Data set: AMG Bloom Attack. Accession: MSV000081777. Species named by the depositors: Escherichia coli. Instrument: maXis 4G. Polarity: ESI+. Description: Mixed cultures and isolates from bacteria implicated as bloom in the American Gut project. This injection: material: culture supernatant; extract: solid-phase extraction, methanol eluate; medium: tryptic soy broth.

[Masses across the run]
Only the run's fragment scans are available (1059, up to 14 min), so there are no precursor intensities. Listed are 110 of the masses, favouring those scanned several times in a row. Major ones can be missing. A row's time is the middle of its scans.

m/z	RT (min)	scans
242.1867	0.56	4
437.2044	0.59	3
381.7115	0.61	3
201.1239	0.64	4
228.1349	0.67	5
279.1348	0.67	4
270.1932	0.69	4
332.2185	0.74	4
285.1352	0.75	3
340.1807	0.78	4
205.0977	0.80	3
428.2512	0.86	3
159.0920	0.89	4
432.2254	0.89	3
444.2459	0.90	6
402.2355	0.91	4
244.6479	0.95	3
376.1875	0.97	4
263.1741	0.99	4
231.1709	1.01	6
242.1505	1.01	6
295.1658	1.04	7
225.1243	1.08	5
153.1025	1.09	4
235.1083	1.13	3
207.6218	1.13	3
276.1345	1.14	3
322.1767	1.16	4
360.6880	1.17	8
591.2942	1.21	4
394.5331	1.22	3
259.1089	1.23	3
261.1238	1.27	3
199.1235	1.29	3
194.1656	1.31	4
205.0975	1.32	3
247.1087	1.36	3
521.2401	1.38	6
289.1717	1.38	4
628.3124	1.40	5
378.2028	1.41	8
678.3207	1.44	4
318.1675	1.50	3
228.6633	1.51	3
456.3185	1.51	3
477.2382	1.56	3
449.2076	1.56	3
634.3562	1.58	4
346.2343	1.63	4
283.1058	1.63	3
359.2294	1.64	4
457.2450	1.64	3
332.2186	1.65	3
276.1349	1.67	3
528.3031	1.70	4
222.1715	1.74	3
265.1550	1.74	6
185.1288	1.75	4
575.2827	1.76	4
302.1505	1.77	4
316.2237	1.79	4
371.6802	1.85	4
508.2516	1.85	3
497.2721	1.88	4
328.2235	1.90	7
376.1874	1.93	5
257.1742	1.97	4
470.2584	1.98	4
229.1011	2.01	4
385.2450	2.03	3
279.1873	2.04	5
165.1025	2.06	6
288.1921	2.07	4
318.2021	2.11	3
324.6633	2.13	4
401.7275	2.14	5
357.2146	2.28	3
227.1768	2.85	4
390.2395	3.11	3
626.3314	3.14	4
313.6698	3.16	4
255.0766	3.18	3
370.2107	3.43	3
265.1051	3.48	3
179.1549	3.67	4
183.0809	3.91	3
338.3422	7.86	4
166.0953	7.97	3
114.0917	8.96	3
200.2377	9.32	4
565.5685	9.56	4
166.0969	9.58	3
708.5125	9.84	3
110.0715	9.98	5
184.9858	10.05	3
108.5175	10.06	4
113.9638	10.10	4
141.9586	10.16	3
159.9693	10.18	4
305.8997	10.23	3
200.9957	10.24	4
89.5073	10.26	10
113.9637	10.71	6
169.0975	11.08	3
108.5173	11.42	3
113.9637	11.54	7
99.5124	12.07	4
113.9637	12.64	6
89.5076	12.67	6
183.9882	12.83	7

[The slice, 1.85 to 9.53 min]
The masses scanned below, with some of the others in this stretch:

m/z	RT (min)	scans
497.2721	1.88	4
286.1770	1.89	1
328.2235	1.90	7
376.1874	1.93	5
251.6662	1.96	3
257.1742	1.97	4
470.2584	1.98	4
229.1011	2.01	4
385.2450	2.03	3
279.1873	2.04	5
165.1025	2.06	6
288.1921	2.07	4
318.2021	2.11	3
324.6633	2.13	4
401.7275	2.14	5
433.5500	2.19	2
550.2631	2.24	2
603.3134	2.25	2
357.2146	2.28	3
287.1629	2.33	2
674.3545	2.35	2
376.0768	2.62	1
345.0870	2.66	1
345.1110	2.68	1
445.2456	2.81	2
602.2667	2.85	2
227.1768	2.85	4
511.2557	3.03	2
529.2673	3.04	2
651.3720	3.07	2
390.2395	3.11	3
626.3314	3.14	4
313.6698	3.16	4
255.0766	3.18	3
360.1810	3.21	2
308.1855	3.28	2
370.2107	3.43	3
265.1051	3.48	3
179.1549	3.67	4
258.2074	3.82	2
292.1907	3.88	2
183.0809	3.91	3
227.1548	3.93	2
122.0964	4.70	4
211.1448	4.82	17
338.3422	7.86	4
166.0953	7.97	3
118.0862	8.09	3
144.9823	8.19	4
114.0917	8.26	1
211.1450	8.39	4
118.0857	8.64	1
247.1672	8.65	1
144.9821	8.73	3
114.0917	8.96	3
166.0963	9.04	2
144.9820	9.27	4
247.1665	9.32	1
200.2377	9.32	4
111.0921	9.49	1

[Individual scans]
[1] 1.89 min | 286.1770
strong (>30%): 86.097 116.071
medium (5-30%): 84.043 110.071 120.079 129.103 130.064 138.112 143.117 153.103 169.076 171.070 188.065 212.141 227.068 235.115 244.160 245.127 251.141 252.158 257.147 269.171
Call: Ion C13H24N3O4+, likely [M+H]+ of C13H23N3O4; structure open.
Chance of each structure for C13H23N3O4 [M+H]+:
- CC(C)CC(N)C(=O)NCC(=O)N1CCCC1C(=O)O 19%
- Ile-Gly-Pro, CCC(C)C(N)C(=O)NCC(=O)N1CCCC1C(=O)O 15%
- Gly-Leu-Pro, CC(C)CC(NC(=O)CN)C(=O)N1CCCC1C(=O)O 10%
- Gly-Ile-Pro, CCC(C)C(NC(=O)CN)C(=O)N1CCCC1C(=O)O 7%
- Val-Ala-Pro, CC(NC(=O)C(N)C(C)C)C(=O)N1CCCC1C(=O)O 5%
- none of these 44%
Annotated peaks:
- 84.043 C4H6NO+
- 86.097 C5H12N+
- 110.071 C5H8N3+
- 116.071 C5H10NO2+
- 120.079 C8H10N+
- 129.103 C6H13N2O+
- 130.064 C9H8N+
- 143.117 C7H15N2O+
- 153.103 C8H13N2O+
- 169.076 C11H9N2+
- 188.065 C6H10N3O4+ loss of C7H14
- 251.141 C13H19N2O3+ loss of H2O + NH3
- 257.147 C12H21N2O4+ loss of CH3N

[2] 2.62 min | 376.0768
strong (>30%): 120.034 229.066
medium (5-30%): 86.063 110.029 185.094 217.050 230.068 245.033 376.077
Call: Ranked ion formulas (unconfirmed): C17H15FN3O4S+ 0.09.

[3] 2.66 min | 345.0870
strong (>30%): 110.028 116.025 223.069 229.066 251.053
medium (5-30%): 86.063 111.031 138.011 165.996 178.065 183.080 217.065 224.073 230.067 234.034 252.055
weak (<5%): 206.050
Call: Ranked ion formulas (unconfirmed): C12H17N4O6S+ 0.12.

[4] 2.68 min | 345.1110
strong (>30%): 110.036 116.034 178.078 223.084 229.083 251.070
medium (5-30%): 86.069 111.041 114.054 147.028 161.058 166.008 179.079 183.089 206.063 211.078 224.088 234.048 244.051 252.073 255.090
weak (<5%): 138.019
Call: Fragments with one fitting formula: 116.034 C4H6NO3+. Ranked ion formulas (unconfirmed): C14H21N2O6S+ 0.09.

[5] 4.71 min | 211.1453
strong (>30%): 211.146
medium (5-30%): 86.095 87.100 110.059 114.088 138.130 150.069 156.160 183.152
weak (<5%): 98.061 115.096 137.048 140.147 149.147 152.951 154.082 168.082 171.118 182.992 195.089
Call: The ion is C11H19N2O2+. A better scan would help confirm this.

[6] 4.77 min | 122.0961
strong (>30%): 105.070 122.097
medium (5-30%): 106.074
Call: The ion is C8H12N+. A better scan would help confirm this.
Annotated peaks:
- 105.070 C8H9+ loss of NH3
- 122.097 C8H12N+ (precursor)

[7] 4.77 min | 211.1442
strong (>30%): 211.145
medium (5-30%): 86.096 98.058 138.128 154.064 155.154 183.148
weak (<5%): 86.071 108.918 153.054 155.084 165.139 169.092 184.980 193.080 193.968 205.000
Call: Ion C11H19N2O2+, likely [M+H]+ of C11H18N2O2; structure open. Likely class: Carboxylic acids and derivatives.
Chance of each structure for C11H18N2O2 [M+H]+:
- Cyclo(proline-leucine), CC(C)CC1NC(=O)C2CCCN2C1=O 8%
- CCCCC1NC(=O)C2CCCN2C1=O 6%
- none of these 86%
Annotated peaks:
- 86.096 C5H12N+
- 98.058 C5H8NO+
- 138.128 C9H16N+ loss of C2H3NO2
- 155.154 C9H19N2+ loss of C2O2
- 165.139 C10H17N2+ loss of CH2O2
- 183.148 C10H19N2O+ loss of CO
- 211.145 C11H19N2O2+ (precursor)

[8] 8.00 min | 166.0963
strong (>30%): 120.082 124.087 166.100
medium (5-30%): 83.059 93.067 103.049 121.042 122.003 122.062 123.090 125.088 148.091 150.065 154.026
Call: Mass differences fit HNCO to 123.090. Ranked ion formulas (unconfirmed): C8H12N3O+ 0.10.

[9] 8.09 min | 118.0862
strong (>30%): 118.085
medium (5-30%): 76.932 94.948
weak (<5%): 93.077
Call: Ion formula probably C5H12NO2+.

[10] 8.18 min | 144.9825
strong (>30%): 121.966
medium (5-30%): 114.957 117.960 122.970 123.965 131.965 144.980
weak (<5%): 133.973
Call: Ion formula probably C5H2N2NaS+. A better scan would help confirm this. Some main peaks are unassigned, so the spectrum may be mixed.

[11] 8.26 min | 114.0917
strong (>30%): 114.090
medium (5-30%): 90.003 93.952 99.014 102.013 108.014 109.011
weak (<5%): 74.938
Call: Ion formula probably C6H12NO+.

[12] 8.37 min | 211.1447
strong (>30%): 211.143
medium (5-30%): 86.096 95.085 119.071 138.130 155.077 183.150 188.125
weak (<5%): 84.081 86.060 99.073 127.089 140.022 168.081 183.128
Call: Ion C11H19N2O2+, likely [M+H]+ of C11H18N2O2; structure open.
Chance of each structure for C11H18N2O2 [M+H]+:
- Cyclo(proline-leucine), CC(C)CC1NC(=O)C2CCCN2C1=O 16%
- none of these 84%
Annotated peaks:
- 84.081 C5H10N+
- 86.060 C4H8NO+
- 86.096 C5H12N+
- 95.085 C7H11+
- 183.150 C10H19N2O+ loss of CO
- 211.143 C11H19N2O2+ (precursor)

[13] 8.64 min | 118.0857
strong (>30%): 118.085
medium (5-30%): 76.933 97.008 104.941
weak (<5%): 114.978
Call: Ion formula probably C5H12NO2+.

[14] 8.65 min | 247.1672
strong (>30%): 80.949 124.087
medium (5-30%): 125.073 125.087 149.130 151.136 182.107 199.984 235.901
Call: The ion is C12H19N6+. A better scan would help confirm this.
Annotated peaks:
- 124.087 C6H10N3+

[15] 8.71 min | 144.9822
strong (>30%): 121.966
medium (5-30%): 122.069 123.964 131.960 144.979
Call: Reads as inorganic or metal-containing ion.

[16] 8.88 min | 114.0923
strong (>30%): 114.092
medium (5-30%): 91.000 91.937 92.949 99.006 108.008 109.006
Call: The ion is C6H12NO+. A better scan would help confirm this.

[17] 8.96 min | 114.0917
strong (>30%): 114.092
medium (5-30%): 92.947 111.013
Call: The ion is C6H12NO+.

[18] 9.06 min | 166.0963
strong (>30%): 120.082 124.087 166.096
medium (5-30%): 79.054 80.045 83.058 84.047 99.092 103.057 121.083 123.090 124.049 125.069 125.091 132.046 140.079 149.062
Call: The ion is C8H12N3O+. A better scan would help confirm this.

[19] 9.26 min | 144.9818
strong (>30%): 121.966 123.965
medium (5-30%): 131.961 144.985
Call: Reads as inorganic or metal-containing ion.

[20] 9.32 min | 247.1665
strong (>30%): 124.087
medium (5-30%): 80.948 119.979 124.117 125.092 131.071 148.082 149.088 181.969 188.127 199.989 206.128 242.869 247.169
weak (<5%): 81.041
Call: Ion formula probably C12H19N6+. A better scan would help confirm this.
Annotated peaks:
- 124.087 C6H10N3+
- 247.169 C12H19N6+ (precursor)

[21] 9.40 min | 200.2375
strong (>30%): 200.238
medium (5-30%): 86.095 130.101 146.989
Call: Ion formula probably C13H30N+.

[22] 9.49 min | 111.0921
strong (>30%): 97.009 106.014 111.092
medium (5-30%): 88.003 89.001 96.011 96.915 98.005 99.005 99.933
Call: Ion formula probably C6H11N2+. A better scan would help confirm this. Some main peaks are unassigned, so the spectrum may be mixed.

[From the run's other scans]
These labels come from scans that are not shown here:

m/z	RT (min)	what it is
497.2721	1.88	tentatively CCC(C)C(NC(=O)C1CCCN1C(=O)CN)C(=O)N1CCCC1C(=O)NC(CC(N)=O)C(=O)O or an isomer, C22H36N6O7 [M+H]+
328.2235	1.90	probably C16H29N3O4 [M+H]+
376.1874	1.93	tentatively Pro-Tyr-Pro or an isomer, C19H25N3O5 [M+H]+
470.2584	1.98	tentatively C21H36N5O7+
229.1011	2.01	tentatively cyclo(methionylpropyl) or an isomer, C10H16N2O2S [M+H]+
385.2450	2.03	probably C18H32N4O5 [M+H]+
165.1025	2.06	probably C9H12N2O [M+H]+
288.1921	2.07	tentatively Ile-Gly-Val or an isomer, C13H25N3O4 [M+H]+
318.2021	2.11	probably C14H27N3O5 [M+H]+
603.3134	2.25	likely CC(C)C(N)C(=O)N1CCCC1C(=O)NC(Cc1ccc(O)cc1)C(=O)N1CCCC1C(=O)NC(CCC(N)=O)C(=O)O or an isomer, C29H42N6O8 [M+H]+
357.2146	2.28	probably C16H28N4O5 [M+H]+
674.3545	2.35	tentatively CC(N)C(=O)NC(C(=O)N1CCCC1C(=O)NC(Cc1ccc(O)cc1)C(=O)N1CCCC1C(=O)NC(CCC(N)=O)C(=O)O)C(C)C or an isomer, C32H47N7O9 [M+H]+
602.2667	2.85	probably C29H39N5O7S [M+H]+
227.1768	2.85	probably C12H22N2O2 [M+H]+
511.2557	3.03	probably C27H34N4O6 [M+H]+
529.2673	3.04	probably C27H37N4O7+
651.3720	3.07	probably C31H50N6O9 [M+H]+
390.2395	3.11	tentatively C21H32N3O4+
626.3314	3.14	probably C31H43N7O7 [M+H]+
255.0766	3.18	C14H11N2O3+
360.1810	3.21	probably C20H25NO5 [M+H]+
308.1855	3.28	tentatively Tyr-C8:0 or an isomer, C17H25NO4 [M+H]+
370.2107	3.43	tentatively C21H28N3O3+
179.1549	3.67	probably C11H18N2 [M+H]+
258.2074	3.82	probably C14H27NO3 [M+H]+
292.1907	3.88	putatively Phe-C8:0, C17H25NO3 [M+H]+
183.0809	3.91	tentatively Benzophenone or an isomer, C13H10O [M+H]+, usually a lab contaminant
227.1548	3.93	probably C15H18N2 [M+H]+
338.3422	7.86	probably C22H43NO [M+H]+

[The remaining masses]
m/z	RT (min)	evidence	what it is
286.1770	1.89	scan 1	probably C13H23N3O4 [M+H]+
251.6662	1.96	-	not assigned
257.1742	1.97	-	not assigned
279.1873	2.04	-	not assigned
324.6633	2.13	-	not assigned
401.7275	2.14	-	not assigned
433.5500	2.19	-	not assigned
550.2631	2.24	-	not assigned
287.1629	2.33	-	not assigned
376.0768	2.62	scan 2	not assigned
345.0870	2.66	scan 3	not assigned
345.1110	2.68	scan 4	not assigned
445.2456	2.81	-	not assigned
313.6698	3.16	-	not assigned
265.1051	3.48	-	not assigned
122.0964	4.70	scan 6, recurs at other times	probably C8H12N+ (perhaps background, or a peak's tail)
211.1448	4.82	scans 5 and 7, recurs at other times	probably C11H18N2O2 [M+H]+ (perhaps background, or a peak's tail)
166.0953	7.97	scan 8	not assigned
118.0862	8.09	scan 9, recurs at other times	tentatively C5H12NO2+ (perhaps background, or a peak's tail)
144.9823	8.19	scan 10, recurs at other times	tentatively C5H2N2NaS+ (the spectrum may be mixed) (perhaps background, or a peak's tail)
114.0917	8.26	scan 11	tentatively C6H12NO+
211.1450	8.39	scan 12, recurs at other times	probably C11H18N2O2 [M+H]+ (perhaps background, or a peak's tail)
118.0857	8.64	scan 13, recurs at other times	tentatively C5H12NO2+ (perhaps background, or a peak's tail)
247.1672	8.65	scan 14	probably C12H19N6+
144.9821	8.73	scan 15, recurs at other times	probably an inorganic or metal-containing ion (perhaps background, or a peak's tail)
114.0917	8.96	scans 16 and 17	probably C6H12NO+
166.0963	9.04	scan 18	probably C8H12N3O+
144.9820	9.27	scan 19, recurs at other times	probably an inorganic or metal-containing ion (perhaps background, or a peak's tail)
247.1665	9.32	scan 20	tentatively C12H19N6+
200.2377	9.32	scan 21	tentatively C13H30N+
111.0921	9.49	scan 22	tentatively C6H11N2+ (the spectrum may be mixed)